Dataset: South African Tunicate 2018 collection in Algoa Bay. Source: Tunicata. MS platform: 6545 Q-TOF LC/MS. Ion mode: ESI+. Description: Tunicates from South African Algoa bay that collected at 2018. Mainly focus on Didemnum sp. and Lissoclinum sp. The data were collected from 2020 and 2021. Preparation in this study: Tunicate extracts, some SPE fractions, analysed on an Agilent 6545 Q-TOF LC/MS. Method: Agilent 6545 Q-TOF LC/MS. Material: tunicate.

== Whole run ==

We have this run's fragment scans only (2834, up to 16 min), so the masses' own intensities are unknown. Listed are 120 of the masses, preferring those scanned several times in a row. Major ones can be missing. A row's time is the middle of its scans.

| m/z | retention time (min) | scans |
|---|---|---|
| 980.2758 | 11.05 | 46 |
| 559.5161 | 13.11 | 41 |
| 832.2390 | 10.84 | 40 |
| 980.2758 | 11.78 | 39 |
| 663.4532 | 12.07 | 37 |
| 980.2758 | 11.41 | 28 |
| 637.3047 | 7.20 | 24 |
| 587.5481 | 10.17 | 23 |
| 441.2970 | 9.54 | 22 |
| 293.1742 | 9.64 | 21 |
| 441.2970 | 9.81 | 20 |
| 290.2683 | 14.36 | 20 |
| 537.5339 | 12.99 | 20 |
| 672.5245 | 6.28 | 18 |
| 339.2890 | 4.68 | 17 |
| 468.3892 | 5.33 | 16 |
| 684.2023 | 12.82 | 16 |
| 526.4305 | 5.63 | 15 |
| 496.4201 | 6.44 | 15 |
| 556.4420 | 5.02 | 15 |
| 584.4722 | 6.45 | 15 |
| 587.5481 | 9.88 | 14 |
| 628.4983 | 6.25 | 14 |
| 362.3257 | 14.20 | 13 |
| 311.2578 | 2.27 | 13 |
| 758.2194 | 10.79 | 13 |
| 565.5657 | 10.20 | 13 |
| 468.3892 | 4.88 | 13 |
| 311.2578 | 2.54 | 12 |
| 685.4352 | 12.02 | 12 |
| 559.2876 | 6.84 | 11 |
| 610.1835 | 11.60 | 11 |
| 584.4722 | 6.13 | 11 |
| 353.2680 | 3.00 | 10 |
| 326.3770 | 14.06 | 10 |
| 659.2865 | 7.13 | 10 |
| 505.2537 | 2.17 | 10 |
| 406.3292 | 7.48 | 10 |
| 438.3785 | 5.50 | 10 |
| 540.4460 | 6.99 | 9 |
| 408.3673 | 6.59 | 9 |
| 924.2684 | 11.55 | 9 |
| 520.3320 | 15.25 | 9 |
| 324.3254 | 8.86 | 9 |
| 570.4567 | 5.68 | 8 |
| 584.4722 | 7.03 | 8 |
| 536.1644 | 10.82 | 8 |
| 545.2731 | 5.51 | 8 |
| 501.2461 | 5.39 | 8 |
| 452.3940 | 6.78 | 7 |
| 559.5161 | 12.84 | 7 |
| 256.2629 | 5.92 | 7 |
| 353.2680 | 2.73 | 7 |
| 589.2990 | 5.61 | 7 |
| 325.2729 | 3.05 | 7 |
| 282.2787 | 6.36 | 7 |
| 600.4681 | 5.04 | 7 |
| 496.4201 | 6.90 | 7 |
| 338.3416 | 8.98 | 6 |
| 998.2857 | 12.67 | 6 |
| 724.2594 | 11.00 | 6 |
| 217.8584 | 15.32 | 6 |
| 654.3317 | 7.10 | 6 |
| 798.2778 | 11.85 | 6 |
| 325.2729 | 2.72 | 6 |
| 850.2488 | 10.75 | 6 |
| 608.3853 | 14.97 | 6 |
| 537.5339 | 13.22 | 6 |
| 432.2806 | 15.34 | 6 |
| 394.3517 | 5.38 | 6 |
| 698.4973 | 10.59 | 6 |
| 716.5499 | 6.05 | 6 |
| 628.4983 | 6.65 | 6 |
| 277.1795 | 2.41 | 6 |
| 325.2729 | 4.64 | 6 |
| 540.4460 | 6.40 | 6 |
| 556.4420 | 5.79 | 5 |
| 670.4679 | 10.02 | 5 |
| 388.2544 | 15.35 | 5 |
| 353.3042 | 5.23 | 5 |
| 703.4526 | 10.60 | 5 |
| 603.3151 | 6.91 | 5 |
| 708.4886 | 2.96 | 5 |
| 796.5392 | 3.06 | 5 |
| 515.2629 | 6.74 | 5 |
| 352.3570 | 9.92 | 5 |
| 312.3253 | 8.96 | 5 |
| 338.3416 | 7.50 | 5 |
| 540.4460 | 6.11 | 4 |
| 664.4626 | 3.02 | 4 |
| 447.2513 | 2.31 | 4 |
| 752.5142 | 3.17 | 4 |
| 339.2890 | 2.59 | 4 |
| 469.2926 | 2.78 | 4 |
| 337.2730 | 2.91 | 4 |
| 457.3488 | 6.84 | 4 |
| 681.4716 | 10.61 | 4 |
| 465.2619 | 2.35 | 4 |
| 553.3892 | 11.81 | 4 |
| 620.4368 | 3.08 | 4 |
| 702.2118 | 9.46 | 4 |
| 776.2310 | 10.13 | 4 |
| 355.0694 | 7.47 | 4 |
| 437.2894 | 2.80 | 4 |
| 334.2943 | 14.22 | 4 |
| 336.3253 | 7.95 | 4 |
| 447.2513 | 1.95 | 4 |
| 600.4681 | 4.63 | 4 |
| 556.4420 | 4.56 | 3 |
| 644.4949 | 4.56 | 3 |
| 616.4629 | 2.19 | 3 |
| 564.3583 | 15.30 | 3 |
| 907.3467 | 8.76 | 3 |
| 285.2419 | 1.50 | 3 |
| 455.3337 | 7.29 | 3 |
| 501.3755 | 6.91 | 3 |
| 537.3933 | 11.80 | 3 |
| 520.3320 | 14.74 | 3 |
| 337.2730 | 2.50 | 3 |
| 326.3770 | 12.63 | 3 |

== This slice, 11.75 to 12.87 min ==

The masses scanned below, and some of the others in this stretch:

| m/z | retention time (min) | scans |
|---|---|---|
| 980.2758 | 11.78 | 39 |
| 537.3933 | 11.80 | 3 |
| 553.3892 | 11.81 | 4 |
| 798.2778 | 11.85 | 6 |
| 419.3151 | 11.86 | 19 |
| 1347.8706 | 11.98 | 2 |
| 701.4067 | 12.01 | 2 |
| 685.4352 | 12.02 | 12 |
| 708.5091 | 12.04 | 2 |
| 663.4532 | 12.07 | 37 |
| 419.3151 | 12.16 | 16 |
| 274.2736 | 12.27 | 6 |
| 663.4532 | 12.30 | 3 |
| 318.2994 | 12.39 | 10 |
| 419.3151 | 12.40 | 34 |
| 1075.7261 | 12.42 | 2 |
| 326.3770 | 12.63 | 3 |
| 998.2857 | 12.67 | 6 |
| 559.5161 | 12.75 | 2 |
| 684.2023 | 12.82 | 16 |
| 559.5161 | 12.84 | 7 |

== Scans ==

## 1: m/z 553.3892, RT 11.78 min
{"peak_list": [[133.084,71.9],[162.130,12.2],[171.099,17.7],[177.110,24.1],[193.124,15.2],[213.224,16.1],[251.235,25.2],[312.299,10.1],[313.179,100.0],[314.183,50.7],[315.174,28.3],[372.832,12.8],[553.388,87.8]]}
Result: Tentative composition C30H58NaO5S+. A better scan would help confirm this.

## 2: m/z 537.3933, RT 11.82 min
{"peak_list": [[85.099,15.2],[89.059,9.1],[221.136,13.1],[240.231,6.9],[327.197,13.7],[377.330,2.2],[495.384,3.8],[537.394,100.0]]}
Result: Tentative composition C35H53O4+. A better scan would help confirm this.

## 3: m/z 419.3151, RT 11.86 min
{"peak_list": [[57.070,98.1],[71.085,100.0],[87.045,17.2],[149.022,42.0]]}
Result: The ion is C26H43O4+.
Chance of each structure for C26H42O4 [M+H]+:
  Diisononyl phthalate, CC(C)CCCCCCOC(=O)c1ccccc1C(=O)OCCCCCCC(C)C, p=0.26
  Bis(3,5,5-trimethylhexyl) phthalate, CC(CCOC(=O)c1ccccc1C(=O)OCCC(C)CC(C)(C)C)CC(C)(C)C, p=0.15
  CC(C)CCCCCCCCOC(=O)c1ccccc1C(=O)OCCCCC(C)C, p=0.10
  CC(C)CCCCCCCOC(=O)c1ccccc1C(=O)OCCCCCC(C)C, p=0.07
  other, p=0.42
Peak assignments:
  149.022: C8H5O3+
  71.085: C5H11+
  57.070: C4H9+

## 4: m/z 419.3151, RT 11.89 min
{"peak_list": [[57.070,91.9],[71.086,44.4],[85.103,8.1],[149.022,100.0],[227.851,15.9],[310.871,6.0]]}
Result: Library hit: Diisononyl phthalate; C26H42O4; [M+H]+; CC(C)CCCCCCOC(=O)c1ccccc1C(=O)OCCCCCCC(C)C. A positional isomer or stereoisomer could give the same spectrum.
Peak assignments:
  149.022: C8H5O3+
  71.086: C5H11+
  57.070: C4H9+

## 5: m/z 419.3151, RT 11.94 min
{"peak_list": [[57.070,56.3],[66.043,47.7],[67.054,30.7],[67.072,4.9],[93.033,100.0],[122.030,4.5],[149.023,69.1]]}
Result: The ion is C26H43O4+.
Chance of each structure for C26H42O4 [M+H]+:
  Diisononyl phthalate, CC(C)CCCCCCOC(=O)c1ccccc1C(=O)OCCCCCCC(C)C, p=0.13
  Octyl decyl phthalate, CCCCCCCCCCOC(=O)c1ccccc1C(=O)OCCCCCCCC, p=0.04
  bis(3-ethylheptan-2-yl) benzene-1,2-dicarboxylate, CCCCC(CC)C(C)OC(=O)c1ccccc1C(=O)OC(C)C(CC)CCCC, p=0.04
  CCCCCCC(CCC)COC(=O)c1ccccc1C(=O)OCCC(CC)CC, p=0.03
  other, p=0.76
Peak assignments:
  149.023: C8H5O3+
  93.033: C6H5O+
  67.054: C5H7+
  57.070: C4H9+

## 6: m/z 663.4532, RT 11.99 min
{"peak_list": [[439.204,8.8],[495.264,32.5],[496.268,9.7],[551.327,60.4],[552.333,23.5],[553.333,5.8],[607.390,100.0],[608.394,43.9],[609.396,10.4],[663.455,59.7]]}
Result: [M+H]+, C42H63O4P, CC(C)(C)c1ccc(OP(=O)(Oc2ccc(C(C)(C)C)cc2C(C)(C)C)Oc2ccc(C(C)(C)C)cc2C(C)(C)C)c(C(C)(C)C)c1, Tris(2,4-di-tert-butylphenyl)phosphate [level 2].
Peak assignments:
  663.455: C42H64O4P+ (precursor)
  607.390: C38H56O4P+
  551.327: C34H48O4P+
  495.264: C30H40O4P+
  439.204: C26H32O4P+

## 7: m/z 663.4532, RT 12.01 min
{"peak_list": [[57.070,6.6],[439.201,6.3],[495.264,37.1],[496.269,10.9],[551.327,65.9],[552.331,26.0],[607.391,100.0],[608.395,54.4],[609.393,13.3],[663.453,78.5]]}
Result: Putatively Tris(2,4-di-tert-butylphenyl)phosphate (C42H63O4P, [M+H]+): CC(C)(C)c1ccc(OP(=O)(Oc2ccc(C(C)(C)C)cc2C(C)(C)C)Oc2ccc(C(C)(C)C)cc2C(C)(C)C)c(C(C)(C)C)c1.
Peak assignments:
  663.453: C42H64O4P+ (precursor)
  608.395: C38H57O4P+•
  607.391: C38H56O4P+
  551.327: C34H48O4P+
  495.264: C30H40O4P+
  439.201: C26H32O4P+

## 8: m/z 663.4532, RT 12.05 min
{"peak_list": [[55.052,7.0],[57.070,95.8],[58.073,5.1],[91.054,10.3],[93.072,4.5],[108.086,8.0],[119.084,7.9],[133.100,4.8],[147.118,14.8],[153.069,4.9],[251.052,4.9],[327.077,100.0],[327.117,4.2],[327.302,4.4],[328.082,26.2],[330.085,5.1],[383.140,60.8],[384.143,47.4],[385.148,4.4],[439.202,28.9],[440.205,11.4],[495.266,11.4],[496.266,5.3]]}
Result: Ion C42H64O4P+, likely [M+H]+ of C42H63O4P; structure open.
Chance of each structure for C42H63O4P [M+H]+:
  Tris(2,4-di-tert-butylphenyl)phosphate, CC(C)(C)c1ccc(OP(=O)(Oc2ccc(C(C)(C)C)cc2C(C)(C)C)Oc2ccc(C(C)(C)C)cc2C(C)(C)C)c(C(C)(C)C)c1, p=0.46
  tris[2-(2,4,4-trimethylpentan-2-yl)phenyl] phosphate, CC(C)(C)CC(C)(C)c1ccccc1OP(=O)(Oc1ccccc1C(C)(C)CC(C)(C)C)Oc1ccccc1C(C)(C)CC(C)(C)C, p=0.05
  other, p=0.49
Peak assignments:
  495.266: C30H40O4P+
  439.202: C26H32O4P+
  383.140: C22H24O4P+
  327.077: C18H16O4P+
  153.069: C12H9+
  91.054: C7H7+
  57.070: C4H9+

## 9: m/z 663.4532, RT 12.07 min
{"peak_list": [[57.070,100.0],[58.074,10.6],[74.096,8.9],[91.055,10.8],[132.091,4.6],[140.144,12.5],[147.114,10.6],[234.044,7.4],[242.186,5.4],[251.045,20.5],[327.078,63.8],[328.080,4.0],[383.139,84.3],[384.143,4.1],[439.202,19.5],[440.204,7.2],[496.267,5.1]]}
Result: Ion C42H64O4P+, likely [M+H]+ of C42H63O4P; structure open.
Chance of each structure for C42H63O4P [M+H]+:
  Tris(2,4-di-tert-butylphenyl)phosphate, CC(C)(C)c1ccc(OP(=O)(Oc2ccc(C(C)(C)C)cc2C(C)(C)C)Oc2ccc(C(C)(C)C)cc2C(C)(C)C)c(C(C)(C)C)c1, p=0.46
  tris[2-(2,4,4-trimethylpentan-2-yl)phenyl] phosphate, CC(C)(C)CC(C)(C)c1ccccc1OP(=O)(Oc1ccccc1C(C)(C)CC(C)(C)C)Oc1ccccc1C(C)(C)CC(C)(C)C, p=0.05
  other, p=0.49
Peak assignments:
  439.202: C26H32O4P+
  383.139: C22H24O4P+
  327.078: C18H16O4P+
  91.055: C7H7+
  57.070: C4H9+

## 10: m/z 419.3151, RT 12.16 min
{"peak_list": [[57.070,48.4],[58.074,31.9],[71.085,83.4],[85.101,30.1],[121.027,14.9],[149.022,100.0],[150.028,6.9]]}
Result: Putatively Diisononyl phthalate (C26H42O4, [M+H]+): CC(C)CCCCCCOC(=O)c1ccccc1C(=O)OCCCCCCC(C)C Ambiguous: Maxacalcitol (C=C1C(=CC=C2CCCC3(C)C2CCC3C(C)OCCC(C)(C)O)CC(O)CC1O) fits too.
Peak assignments:
  149.022: C8H5O3+
  85.101: C6H13+
  71.085: C5H11+
  57.070: C4H9+

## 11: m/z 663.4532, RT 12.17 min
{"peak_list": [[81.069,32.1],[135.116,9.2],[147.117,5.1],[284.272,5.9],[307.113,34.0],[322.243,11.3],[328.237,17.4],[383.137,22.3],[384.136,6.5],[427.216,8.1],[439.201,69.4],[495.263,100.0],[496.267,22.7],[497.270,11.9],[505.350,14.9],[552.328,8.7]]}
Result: The ion is C42H64O4P+.
Chance of each structure for C42H63O4P [M+H]+:
  Tris(2,4-di-tert-butylphenyl)phosphate, CC(C)(C)c1ccc(OP(=O)(Oc2ccc(C(C)(C)C)cc2C(C)(C)C)Oc2ccc(C(C)(C)C)cc2C(C)(C)C)c(C(C)(C)C)c1, p=0.17
  other, p=0.83
Peak assignments:
  495.263: C30H40O4P+
  439.201: C26H32O4P+
  307.113: C23H15O+
  147.117: C11H15+
  135.116: C10H15+
  81.069: C6H9+

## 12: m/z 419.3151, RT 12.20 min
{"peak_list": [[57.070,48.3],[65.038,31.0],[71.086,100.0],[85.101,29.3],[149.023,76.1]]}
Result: Level 2: Diisononyl phthalate | C26H42O4 | [M+H]+ | CC(C)CCCCCCOC(=O)c1ccccc1C(=O)OCCCCCCC(C)C No standard was run, so an isomer is possible.
Peak assignments:
  149.023: C8H5O3+
  85.101: C6H13+
  71.086: C5H11+
  65.038: C5H5+
  57.070: C4H9+

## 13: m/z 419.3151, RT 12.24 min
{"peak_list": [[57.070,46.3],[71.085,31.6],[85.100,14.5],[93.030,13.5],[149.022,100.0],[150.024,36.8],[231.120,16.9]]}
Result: Neutral formula C26H42O4 ([M+H]+); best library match Diisononyl phthalate, SMILES CC(C)CCCCCCOC(=O)c1ccccc1C(=O)OCCCCCCC(C)C. The spectrum does not separate it from Maxacalcitol (C=C1C(=CC=C2CCCC3(C)C2CCC3C(C)OCCC(C)(C)O)CC(O)CC1O).
Peak assignments:
  85.100: C6H13+
  71.085: C5H11+
  57.070: C4H9+

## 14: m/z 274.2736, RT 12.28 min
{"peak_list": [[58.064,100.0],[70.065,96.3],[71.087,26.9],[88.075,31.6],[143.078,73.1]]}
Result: Ion C16H36NO2+, likely [M+H]+ of C16H35NO2; structure open.
Peak assignments:
  70.065: C4H8N+
  58.064: C3H8N+

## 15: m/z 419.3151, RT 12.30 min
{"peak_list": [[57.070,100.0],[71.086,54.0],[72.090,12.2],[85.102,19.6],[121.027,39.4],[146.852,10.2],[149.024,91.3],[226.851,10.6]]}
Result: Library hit: Diisononyl phthalate; C26H42O4; [M+H]+; CC(C)CCCCCCOC(=O)c1ccccc1C(=O)OCCCCCCC(C)C. A positional isomer or stereoisomer could give the same spectrum.
Peak assignments:
  149.024: C8H5O3+
  71.086: C5H11+
  57.070: C4H9+

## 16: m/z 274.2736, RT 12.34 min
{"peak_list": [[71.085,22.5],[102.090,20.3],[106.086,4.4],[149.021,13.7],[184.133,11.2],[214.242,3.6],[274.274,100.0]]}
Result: The ion is C16H36NO2+.
Chance of each structure:
  Methyl pentadecanoate, CCCCCCCCCCCCCCC(=O)OC as [M+NH4]+, p=0.27
  Lauryldiethanolamine, CCCCCCCCCCCCN(CCO)CCO as [M+H]+, p=0.10
  2,5-dimethyltetradecanoic acid, CCCCCCCCCC(C)CCC(C)C(=O)O as [M+NH4]+, p=0.04
  other, p=0.59
Peak assignments:
  274.274: C16H36NO2+ (precursor)
  106.086: C4H12NO2+
  102.090: C5H12NO+
  71.085: C5H11+

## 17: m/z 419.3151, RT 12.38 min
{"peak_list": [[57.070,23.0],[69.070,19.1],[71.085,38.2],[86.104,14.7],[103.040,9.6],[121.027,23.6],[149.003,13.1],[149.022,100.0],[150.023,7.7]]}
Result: Ion C26H43O4+, likely [M+H]+ of C26H42O4; structure open. Class: Benzene and substituted derivatives.
Peak assignments:
  149.022: C8H5O3+
  71.085: C5H11+
  69.070: C5H9+
  57.070: C4H9+

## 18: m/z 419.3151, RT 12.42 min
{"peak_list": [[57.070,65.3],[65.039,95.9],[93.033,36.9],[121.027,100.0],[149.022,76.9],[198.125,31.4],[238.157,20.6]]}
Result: [M+H]+ of Diisononyl phthalate (C26H42O4); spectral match. CC(C)CCCCCCOC(=O)c1ccccc1C(=O)OCCCCCCC(C)C No standard was run, so an isomer is possible.
Peak assignments:
  93.033: C6H5O+
  65.039: C5H5+
  57.070: C4H9+

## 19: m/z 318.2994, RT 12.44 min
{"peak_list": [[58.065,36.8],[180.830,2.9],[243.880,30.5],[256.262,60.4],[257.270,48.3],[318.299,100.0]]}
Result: The ion is C18H40NO3+.
Peak assignments:
  318.299: C18H40NO3+ (precursor)
  256.262: C16H34NO+
  58.065: C3H8N+

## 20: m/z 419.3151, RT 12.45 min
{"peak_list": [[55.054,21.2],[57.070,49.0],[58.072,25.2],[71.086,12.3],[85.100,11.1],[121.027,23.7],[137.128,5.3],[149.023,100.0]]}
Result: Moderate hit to Diisononyl phthalate, CC(C)CCCCCCOC(=O)c1ccccc1C(=O)OCCCCCCC(C)C; C26H42O4 as [M+H]+. The formula is firmer than the structure.
Peak assignments:
  149.023: C8H5O3+
  71.086: C5H11+
  57.070: C4H9+

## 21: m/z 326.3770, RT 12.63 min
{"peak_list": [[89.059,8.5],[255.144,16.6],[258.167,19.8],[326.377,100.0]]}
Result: Tentative composition C22H48N+. A better scan would help confirm this.

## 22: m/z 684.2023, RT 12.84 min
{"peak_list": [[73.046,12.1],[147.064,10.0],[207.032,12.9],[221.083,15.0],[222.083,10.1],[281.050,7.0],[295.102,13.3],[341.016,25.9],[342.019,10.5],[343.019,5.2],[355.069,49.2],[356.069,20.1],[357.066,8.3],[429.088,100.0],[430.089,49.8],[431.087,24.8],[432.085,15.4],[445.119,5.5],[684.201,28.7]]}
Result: Reads as siloxane background ion.

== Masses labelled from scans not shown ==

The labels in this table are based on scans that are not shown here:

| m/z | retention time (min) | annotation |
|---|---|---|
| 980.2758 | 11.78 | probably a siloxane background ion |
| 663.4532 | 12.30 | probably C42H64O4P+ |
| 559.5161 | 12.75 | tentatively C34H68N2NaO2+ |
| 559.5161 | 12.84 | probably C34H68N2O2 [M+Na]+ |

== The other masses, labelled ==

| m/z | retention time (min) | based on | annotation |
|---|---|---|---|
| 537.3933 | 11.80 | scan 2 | tentatively C35H53O4+ |
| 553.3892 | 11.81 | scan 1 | tentatively C30H58NaO5S+ |
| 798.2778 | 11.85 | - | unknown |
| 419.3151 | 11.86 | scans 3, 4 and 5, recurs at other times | putatively Diisononyl phthalate or an isomer, C26H42O4 [M+H]+, usually a lab contaminant (perhaps background, or a peak's tail) |
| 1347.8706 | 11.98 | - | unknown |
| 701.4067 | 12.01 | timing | probably [M+K]+ of the molecule that gives 663.4532 (putatively Tris(2,4-di-tert-butylphenyl)phosphate), usually a lab contaminant |
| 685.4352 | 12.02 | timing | probably [M+Na]+ of the molecule that gives 663.4532 (putatively Tris(2,4-di-tert-butylphenyl)phosphate), usually a lab contaminant |
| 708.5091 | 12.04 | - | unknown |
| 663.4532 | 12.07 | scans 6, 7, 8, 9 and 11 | putatively Tris(2,4-di-tert-butylphenyl)phosphate, C42H63O4P [M+H]+, usually a lab contaminant |
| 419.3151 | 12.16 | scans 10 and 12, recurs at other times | putatively Diisononyl phthalate or an isomer, C26H42O4 [M+H]+, usually a lab contaminant (perhaps background, or a peak's tail) |
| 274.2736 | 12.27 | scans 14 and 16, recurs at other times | probably C16H35NO2 [M+H]+ (perhaps background, or a peak's tail) |
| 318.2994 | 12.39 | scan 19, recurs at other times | C18H40NO3+ (perhaps background, or a peak's tail) |
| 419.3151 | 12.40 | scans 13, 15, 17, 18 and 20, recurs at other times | putatively Diisononyl phthalate or an isomer, C26H42O4 [M+H]+, usually a lab contaminant (perhaps background, or a peak's tail) |
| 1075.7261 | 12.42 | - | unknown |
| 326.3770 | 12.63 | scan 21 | tentatively C22H48N+ |
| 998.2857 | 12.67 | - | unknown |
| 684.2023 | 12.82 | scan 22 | probably a siloxane background ion |

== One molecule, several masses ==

- At 12.07 min, 3 masses probably come from one molecule, putatively Tris(2,4-di-tert-butylphenyl)phosphate (C42H63O4P), usually a lab contaminant: 663.4532 [M+H]+, 685.4352 [M+Na]+ and 701.4067 [M+K]+.